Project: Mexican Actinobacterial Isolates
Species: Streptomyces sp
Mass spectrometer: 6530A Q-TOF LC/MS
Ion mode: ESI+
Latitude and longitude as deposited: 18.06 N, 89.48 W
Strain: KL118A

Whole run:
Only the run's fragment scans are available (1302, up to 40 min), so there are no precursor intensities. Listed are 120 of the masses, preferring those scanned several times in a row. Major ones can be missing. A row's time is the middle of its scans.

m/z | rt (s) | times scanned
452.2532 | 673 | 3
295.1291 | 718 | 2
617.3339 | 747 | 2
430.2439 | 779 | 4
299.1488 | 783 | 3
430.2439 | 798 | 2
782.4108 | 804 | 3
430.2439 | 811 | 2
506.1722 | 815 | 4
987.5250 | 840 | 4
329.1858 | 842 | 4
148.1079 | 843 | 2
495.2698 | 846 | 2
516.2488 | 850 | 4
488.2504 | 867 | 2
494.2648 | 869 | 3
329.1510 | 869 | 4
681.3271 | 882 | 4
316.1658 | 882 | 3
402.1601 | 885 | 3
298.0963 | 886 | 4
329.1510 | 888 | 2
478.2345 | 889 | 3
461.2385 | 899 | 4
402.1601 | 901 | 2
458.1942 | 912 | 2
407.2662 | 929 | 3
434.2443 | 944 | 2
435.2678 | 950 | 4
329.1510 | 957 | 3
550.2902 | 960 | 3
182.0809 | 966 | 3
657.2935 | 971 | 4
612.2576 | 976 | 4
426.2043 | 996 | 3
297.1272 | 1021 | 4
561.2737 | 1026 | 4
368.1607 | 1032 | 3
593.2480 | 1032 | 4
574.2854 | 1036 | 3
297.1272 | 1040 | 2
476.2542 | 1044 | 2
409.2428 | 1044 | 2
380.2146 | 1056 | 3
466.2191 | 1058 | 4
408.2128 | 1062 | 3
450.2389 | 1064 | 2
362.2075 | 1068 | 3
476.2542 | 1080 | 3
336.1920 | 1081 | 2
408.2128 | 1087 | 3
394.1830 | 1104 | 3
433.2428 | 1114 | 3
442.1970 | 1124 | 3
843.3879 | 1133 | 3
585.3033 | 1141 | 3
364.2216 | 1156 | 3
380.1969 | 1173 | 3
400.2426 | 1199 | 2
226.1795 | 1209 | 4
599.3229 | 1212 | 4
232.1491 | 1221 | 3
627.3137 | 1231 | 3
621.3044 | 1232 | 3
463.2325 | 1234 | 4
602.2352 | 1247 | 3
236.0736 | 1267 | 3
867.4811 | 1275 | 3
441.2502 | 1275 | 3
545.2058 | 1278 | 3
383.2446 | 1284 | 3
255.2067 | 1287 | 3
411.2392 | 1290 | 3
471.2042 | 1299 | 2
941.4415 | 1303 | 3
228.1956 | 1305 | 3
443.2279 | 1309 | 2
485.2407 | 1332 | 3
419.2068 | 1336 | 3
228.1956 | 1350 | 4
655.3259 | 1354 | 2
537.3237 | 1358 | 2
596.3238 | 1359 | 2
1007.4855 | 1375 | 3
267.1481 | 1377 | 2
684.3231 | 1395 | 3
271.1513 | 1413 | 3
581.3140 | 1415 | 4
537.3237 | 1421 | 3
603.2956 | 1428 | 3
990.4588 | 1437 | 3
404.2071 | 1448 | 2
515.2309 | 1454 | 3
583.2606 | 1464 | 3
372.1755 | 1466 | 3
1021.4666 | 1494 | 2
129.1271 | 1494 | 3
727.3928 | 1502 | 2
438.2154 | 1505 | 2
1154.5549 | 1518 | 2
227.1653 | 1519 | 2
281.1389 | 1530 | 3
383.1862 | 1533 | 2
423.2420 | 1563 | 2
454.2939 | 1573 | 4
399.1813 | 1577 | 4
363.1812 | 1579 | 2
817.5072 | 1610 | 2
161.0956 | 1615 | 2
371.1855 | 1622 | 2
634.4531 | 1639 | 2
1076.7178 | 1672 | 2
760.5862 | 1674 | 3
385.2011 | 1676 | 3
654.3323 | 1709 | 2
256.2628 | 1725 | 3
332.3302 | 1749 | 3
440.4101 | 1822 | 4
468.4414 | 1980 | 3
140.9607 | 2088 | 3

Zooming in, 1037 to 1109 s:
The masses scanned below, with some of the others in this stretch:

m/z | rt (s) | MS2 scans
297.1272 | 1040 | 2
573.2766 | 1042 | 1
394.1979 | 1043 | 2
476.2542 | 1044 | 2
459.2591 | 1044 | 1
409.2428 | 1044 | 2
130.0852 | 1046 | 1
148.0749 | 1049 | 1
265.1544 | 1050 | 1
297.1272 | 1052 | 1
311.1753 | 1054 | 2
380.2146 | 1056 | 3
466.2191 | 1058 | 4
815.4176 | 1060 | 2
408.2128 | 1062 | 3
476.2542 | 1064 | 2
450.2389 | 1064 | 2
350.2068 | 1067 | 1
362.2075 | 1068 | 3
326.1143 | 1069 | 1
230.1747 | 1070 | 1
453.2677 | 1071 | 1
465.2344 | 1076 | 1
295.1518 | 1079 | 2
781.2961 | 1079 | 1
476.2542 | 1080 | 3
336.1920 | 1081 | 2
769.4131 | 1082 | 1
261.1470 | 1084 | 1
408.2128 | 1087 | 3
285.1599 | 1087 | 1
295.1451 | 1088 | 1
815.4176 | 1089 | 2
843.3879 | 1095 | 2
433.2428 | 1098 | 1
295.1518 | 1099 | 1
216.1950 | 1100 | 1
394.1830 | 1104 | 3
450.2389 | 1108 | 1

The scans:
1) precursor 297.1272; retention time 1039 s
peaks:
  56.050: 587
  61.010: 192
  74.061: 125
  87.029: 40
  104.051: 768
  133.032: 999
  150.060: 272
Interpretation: Ion C14H21N2O3S+, likely [M+H]+ of C14H20N2O3S; structure open. Class: Carboxylic acids and derivatives.
Structure candidates for C14H20N2O3S [M+H]+, most likely first:
- phenethylcarbamoylmethionine, CSCCC(NC(=O)NCCc1ccccc1)C(=O)O 12%
- none of these 88%
Peak assignments:
- 56.050 = C3H6N+
- 61.010 = C2H5S+
- 74.061 = C3H8NO+
- 104.051 = C4H10NS+
- 133.032 = C5H9O2S+

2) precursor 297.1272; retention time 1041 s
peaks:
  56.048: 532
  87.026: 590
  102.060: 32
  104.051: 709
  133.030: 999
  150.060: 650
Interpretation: Ion C14H21N2O3S+, likely [M+H]+ of C14H20N2O3S; structure open. Class: Carboxylic acids and derivatives.
Structure candidates for C14H20N2O3S [M+H]+, most likely first:
- phenethylcarbamoylmethionine, CSCCC(NC(=O)NCCc1ccccc1)C(=O)O 12%
- none of these 88%
Peak assignments:
- 56.048 = C3H6N+
- 87.026 = C4H7S+
- 104.051 = C4H10NS+
- 133.030 = C5H9O2S+

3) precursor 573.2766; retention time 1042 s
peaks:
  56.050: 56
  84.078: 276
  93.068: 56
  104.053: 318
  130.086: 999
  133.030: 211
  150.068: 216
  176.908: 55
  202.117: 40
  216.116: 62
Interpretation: Fragments with one fitting formula: 84.078 C5H10N+, 56.050 C3H6N+. Commonly read as 84.078 (lysine or pipecolate immonium), though other structures fit. Formula: undetermined. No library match.

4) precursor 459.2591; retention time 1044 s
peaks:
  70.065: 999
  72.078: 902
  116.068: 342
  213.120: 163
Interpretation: The ion is C24H35N4O5+.
Peak assignments:
- 70.065 = C4H8N+

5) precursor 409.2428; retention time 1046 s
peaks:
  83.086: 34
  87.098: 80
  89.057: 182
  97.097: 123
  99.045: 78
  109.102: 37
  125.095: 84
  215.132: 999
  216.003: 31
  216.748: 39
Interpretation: Tentative composition C19H37O9+. This ion alone may not settle the call. Much of the strong signal is not assigned to this ion.

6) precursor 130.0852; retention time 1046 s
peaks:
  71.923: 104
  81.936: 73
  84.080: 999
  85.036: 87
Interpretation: Fragments with one fitting formula: 84.080 C5H10N+. Commonly read as 84.080 (lysine or pipecolate immonium), though other structures fit. Candidate ion formulas, none certain: C6H12NO2+, score 0.22. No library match.

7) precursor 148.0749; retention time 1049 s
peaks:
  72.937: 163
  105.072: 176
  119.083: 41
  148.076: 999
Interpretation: Tentative composition C9H10NO+.

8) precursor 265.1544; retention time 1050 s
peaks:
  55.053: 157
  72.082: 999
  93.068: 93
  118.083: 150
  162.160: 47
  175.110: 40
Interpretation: Ion C14H21N2O3+, likely [M+H]+ of C14H20N2O3; structure open. Class: Carboxylic acids and derivatives.
Structure candidates for C14H20N2O3 [M+H]+, most likely first:
- Valylphenylalanine, CC(C)C(N)C(=O)NC(Cc1ccccc1)C(=O)O 36%
- none of these 64%
Peak assignments:
- 55.053 = C4H7+
- 72.082 = C4H10N+
- 93.068 = C7H9+
- 175.110 = C12H15O+ (C2H6N2O2 lost)

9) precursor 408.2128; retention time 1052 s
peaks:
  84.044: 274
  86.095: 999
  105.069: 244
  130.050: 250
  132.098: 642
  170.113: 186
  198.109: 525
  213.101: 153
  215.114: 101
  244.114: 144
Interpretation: Ion C20H30N3O6+, likely [M+H]+ of C20H29N3O6; structure open. Class: Carboxylic acids and derivatives.
Peak assignments:
- 84.044 = C4H6NO+
- 86.095 = C5H12N+
- 105.069 = C8H9+
- 130.050 = C5H8NO3+
- 213.101 = C13H13N2O+
- 244.114 = C11H18NO5+

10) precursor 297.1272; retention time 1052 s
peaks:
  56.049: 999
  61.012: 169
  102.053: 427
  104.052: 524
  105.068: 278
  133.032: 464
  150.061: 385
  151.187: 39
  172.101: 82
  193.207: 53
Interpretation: Ion C14H21N2O3S+, likely [M+H]+ of C14H20N2O3S; structure open. Class: Carboxylic acids and derivatives.
Structure candidates for C14H20N2O3S [M+H]+, most likely first:
- phenethylcarbamoylmethionine, CSCCC(NC(=O)NCCc1ccccc1)C(=O)O 9%
- CSCCC(NC(=O)NC(C)c1ccccc1)C(=O)O 4%
- H-Met-Phe-OH, CSCCC(N)C(=O)NC(Cc1ccccc1)C(=O)O 4%
- none of these 83%
Peak assignments:
- 56.049 = C3H6N+
- 61.012 = C2H5S+
- 102.053 = C4H8NO2+
- 104.052 = C4H10NS+
- 105.068 = C8H9+
- 133.032 = C5H9O2S+

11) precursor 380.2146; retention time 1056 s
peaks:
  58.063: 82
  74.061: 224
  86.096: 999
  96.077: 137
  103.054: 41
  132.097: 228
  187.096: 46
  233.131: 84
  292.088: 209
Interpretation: Fragments with one fitting formula: 86.096 C5H12N+, 74.061 C3H8NO+, 58.063 C3H8N+. Commonly read as 86.096 (leucine or isoleucine immonium), though other structures fit. Formula: undetermined. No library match.

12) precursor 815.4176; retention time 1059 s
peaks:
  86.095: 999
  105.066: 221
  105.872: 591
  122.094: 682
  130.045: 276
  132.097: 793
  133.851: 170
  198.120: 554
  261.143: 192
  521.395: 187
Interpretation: Comes out with scan 9, and the two masses fit one molecule, C20H29N3O6, as [M+H]+ there and [2M+H]+ here. So this ion is probably C40H59N6O12+.
Peak assignments:
- 86.095 = C5H12N+
- 105.066 = C3H9N2O2+
- 122.094 = C8H12N+

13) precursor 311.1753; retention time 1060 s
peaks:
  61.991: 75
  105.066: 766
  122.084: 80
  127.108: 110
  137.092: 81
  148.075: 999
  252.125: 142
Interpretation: Ion C19H23N2O2+, likely [M+H]+ of C19H22N2O2; structure open.
Structure candidates for C19H22N2O2 [M+H]+, most likely first:
- N,N'-bis(2-phenylethyl)propanediamide, O=C(CC(=O)NCCc1ccccc1)NCCc1ccccc1 11%
- 3-(4-acetylanilino)-N-[(4-methylphenyl)methyl]propanamide, CC(=O)c1ccc(NCCC(=O)NCc2ccc(C)cc2)cc1 4%
- none of these 85%
Peak assignments:
- 105.066 = C3H9N2O2+
- 148.075 = C9H10NO+

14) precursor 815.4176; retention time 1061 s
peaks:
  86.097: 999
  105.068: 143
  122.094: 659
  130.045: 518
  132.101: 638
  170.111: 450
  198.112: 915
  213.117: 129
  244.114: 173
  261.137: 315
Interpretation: Elutes with scan 9, and the two masses fit one molecule, C20H29N3O6, as [M+H]+ there and [2M+H]+ here. The ion is then C40H59N6O12+.
Peak assignments:
- 86.097 = C5H12N+
- 105.068 = C8H9+
- 122.094 = C8H12N+
- 132.101 = C6H14NO2+
- 198.112 = C10H16NO3+
- 213.117 = C5H17N4O5+
- 261.137 = C18H17N2+

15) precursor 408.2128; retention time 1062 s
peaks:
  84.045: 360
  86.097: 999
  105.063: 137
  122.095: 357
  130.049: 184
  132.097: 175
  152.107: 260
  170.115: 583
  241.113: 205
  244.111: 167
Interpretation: Ion C20H30N3O6+, likely [M+H]+ of C20H29N3O6; structure open.
Peak assignments:
- 84.045 = C4H6NO+
- 86.097 = C5H12N+
- 105.063 = C3H9N2O2+
- 122.095 = C8H12N+
- 130.049 = C5H8NO3+
- 152.107 = C9H14NO+
- 170.115 = C9H16NO2+
- 244.111 = C18H14N+

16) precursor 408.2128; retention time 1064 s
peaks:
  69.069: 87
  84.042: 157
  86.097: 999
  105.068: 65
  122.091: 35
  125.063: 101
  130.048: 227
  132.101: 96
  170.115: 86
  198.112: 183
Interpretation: Ion C20H30N3O6+, likely [M+H]+ of C20H29N3O6; structure open.
Structure candidates for C20H29N3O6 [M+H]+, most likely first:
- CCC(C)C(NC(=O)CCC(N)C(=O)O)C(=O)NC(Cc1ccccc1)C(=O)O 24%
- none of these 76%
Peak assignments:
- 69.069 = C5H9+
- 84.042 = C4H6NO+
- 86.097 = C5H12N+
- 105.068 = C8H9+
- 130.048 = C5H8NO3+
- 132.101 = C6H14NO2+
- 170.115 = C9H16NO2+
- 198.112 = C10H16NO3+

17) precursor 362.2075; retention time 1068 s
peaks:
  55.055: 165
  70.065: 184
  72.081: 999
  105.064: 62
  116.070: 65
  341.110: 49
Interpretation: Tentative composition C19H28N3O4+.
Peak assignments:
- 55.055 = C4H7+
- 70.065 = C4H8N+
- 72.081 = C4H10N+
- 105.064 = C3H9N2O2+
- 116.070 = C5H10NO2+

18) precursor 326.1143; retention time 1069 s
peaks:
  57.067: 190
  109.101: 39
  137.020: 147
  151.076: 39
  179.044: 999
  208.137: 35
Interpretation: Candidate ion formulas, none certain: C15H18F2N3OS+, score 0.54; C17H16N3O4+, score 0.35. The first would be C15H17F2N3OS as [M+H]+. Assuming C15H18F2N3OS+: fragments: 179.044 C6H9F2N2S+, 137.020 C8H3F2+. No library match.

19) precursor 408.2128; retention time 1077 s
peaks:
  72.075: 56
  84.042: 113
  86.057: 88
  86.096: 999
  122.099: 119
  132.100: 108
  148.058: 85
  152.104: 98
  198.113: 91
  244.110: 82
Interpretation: Tentative composition C20H30N3O6+.
Peak assignments:
- 86.096 = C5H12N+
- 132.100 = C6H14NO2+
- 148.058 = C5H10NO4+
- 152.104 = C4H14N3O3+
- 198.113 = C10H16NO3+
- 244.110 = C18H14N+

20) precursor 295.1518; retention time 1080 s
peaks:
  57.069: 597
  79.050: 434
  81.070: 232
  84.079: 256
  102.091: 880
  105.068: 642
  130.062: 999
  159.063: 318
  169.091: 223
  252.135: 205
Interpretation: Fragments with one fitting formula: 84.079 C5H10N+, 57.069 C4H9+. Commonly read as 84.079 (lysine or pipecolate immonium), though other structures fit. Formula: undetermined. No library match.

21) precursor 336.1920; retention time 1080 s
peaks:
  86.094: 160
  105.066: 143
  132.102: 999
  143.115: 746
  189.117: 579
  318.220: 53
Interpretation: The ion is C17H26N3O4+. A better scan would help confirm this. Much of the strong signal is not assigned to this ion.

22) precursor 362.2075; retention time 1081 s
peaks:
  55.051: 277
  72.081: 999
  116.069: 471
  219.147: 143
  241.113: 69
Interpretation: Tentative composition C19H28N3O4+.
Peak assignments:
- 72.081 = C4H10N+
- 116.069 = C5H10NO2+
- 219.147 = C13H19N2O+

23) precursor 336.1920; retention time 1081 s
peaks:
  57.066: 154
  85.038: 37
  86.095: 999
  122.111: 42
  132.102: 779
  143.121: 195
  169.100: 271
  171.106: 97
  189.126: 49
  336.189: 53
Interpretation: Ion C17H26N3O4+, likely [M+H]+ of C17H25N3O4; structure open.
Structure candidates for C17H25N3O4 [M+H]+, most likely first:
- CCc1ccc(NC(=O)NCC(=O)NC(CC(C)C)C(=O)O)cc1 11%
- Cc1ccc(NC(=O)NCC(=O)NC(CC(C)C)C(=O)O)cc1C 4%
- none of these 85%
Peak assignments:
- 86.095 = C5H12N+
- 132.102 = C6H14NO2+
- 169.100 = C13H13+
- 189.126 = C13H17O+
- 336.189 = C17H26N3O4+ (precursor)

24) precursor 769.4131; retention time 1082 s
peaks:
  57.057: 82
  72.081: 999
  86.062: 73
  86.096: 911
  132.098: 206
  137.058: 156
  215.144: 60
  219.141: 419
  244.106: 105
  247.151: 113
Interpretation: Fragments with one fitting formula: 86.096 C5H12N+, 72.081 C4H10N+. Commonly read as 86.096 (leucine or isoleucine immonium), though other structures fit. Formula: undetermined. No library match.

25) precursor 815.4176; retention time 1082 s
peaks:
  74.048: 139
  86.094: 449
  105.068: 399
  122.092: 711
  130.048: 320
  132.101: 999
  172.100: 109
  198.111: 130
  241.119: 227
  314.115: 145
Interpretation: Tentative composition C40H59N6O12+. This ion alone may not settle the call.
Peak assignments:
- 86.094 = C5H12N+
- 105.068 = C8H9+
- 122.092 = C3H12N3O2+
- 132.101 = C6H14NO2+
- 198.111 = C10H16NO3+

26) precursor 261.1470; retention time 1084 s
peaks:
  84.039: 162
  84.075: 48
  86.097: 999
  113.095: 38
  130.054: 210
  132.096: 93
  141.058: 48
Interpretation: Ion C11H21N2O5+, likely [M+H]+ of C11H20N2O5; structure open. Class: Carboxylic acids and derivatives.
Structure candidates for C11H20N2O5 [M+H]+, most likely first:
- gamma-Glu-Ile, CCC(C)C(NC(=O)CCC(N)C(=O)O)C(=O)O 11%
- gamma-Glutamylleucine, CC(C)CC(NC(=O)CCC(N)C(=O)O)C(=O)O 5%
- none of these 84%
Peak assignments:
- 86.097 = C5H12N+

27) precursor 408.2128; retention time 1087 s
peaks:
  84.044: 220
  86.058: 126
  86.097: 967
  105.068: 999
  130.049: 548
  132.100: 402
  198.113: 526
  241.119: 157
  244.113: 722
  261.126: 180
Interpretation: Ion C20H30N3O6+, likely [M+H]+ of C20H29N3O6; structure open. Class: Carboxylic acids and derivatives.
Peak assignments:
- 84.044 = C4H6NO+
- 86.058 = C4H8NO+
- 86.097 = C5H12N+
- 105.068 = C8H9+
- 130.049 = C5H8NO3+
- 132.100 = C6H14NO2+
- 244.113 = C18H14N+
- 261.126 = C19H17O+

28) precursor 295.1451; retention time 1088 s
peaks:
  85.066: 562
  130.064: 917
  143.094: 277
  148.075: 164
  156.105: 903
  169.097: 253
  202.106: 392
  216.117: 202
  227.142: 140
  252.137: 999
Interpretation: Neutral losses: HNCO to 252.137. Fragments with one fitting formula: 85.066 C5H9O+. Formula: undetermined. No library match.

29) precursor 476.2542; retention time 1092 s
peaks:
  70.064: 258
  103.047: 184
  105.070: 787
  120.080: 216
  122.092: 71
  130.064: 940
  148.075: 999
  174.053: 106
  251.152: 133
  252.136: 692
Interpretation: Fragments with one fitting formula: 70.064 C4H8N+. Commonly read as 70.064 (proline immonium), though other structures fit. Candidate ion formulas, none certain: C28H34N3O4+, score 0.10. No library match.

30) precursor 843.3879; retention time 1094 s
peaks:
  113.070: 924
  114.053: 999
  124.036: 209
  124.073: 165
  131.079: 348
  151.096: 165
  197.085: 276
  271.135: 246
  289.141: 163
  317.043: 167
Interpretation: Fragments with one fitting formula: 131.079 C5H11N2O2+. Formula: undetermined. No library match.

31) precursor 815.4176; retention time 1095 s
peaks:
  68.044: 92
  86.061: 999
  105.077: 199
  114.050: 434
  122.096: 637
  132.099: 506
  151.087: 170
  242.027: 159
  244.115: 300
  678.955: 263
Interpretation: Comes out with scan 27, and the two masses fit one molecule, C20H29N3O6, as [M+H]+ there and [2M+H]+ here. Without that clue: Fragments with one fitting formula: 86.061 C4H8NO+. Formula: undetermined. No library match.

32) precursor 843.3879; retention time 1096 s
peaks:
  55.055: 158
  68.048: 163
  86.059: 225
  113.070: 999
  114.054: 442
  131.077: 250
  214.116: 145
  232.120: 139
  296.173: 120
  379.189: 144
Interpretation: Fragments with one fitting formula: 86.059 C4H8NO+, 55.055 C4H7+. Formula: undetermined. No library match.

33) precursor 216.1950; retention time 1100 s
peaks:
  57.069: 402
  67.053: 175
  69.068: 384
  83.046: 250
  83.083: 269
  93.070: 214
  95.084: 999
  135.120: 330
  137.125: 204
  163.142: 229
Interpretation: The ion is C12H26NO2+.
Peak assignments:
- 57.069 = C4H9+
- 67.053 = C5H7+
- 69.068 = C5H9+
- 93.070 = C7H9+
- 95.084 = C7H11+

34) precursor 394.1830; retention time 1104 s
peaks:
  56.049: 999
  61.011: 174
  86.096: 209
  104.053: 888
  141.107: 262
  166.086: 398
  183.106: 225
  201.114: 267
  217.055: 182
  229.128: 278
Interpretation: Fragments with one fitting formula: 86.096 C5H12N+, 56.049 C3H6N+. Commonly read as 86.096 (leucine or isoleucine immonium), though other structures fit. Formula: undetermined. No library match.

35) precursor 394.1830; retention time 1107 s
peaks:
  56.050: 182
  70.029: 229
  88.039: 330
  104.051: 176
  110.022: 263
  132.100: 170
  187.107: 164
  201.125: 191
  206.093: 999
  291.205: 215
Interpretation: Fragments with one fitting formula: 88.039 C3H6NO2+, 70.029 C3H4NO+, 56.050 C3H6N+. Candidate ion formulas, none certain: C16H32N3O4S2+, score 0.08. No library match.

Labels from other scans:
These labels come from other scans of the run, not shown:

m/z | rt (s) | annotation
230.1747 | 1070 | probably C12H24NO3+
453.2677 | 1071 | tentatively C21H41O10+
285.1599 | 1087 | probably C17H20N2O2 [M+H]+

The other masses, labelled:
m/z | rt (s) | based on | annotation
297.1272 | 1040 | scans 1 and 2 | probably C14H20N2O3S [M+H]+
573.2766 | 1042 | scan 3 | unlabelled
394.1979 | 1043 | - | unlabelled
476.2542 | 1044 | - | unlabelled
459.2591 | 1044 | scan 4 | C24H35N4O5+
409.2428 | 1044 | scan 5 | tentatively C19H37O9+ (the spectrum may be mixed)
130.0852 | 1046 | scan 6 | unlabelled
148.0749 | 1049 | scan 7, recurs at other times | tentatively C9H10NO+ (perhaps background, or a peak's tail)
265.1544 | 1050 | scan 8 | probably C14H20N2O3 [M+H]+
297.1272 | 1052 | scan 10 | probably C14H20N2O3S [M+H]+
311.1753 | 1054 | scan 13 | probably C19H22N2O2 [M+H]+
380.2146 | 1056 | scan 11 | unlabelled
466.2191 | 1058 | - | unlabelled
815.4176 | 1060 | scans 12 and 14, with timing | probably [2M+H]+ of the molecule that gives 408.2128 (C20H29N3O6)
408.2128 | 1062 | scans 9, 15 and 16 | probably C20H29N3O6 [M+H]+
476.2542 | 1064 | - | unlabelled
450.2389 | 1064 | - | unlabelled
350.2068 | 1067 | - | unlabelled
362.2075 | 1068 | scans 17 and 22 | tentatively C19H28N3O4+
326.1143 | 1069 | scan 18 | unlabelled
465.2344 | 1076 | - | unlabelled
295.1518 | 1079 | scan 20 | unlabelled
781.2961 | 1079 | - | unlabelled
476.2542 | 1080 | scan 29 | unlabelled
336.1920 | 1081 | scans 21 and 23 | probably C17H25N3O4 [M+H]+
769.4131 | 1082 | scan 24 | unlabelled
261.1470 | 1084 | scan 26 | probably C11H20N2O5 [M+H]+
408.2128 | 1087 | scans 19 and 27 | probably C20H29N3O6 [M+H]+
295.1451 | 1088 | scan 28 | unlabelled
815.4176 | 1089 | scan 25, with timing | probably [2M+H]+ of the molecule that gives 408.2128 (C20H29N3O6)
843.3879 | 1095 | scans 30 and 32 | unlabelled
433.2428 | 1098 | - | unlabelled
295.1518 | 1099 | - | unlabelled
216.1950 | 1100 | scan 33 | C12H26NO2+
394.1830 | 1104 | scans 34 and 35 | unlabelled
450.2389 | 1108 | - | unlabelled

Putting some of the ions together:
- At 1062 s, 2 masses probably come from one molecule, C20H29N3O6: 408.2128 [M+H]+ and 815.4176 [2M+H]+.
- At 1087 s, 2 masses probably come from one molecule, C20H29N3O6: 408.2128 [M+H]+ and 815.4176 [2M+H]+.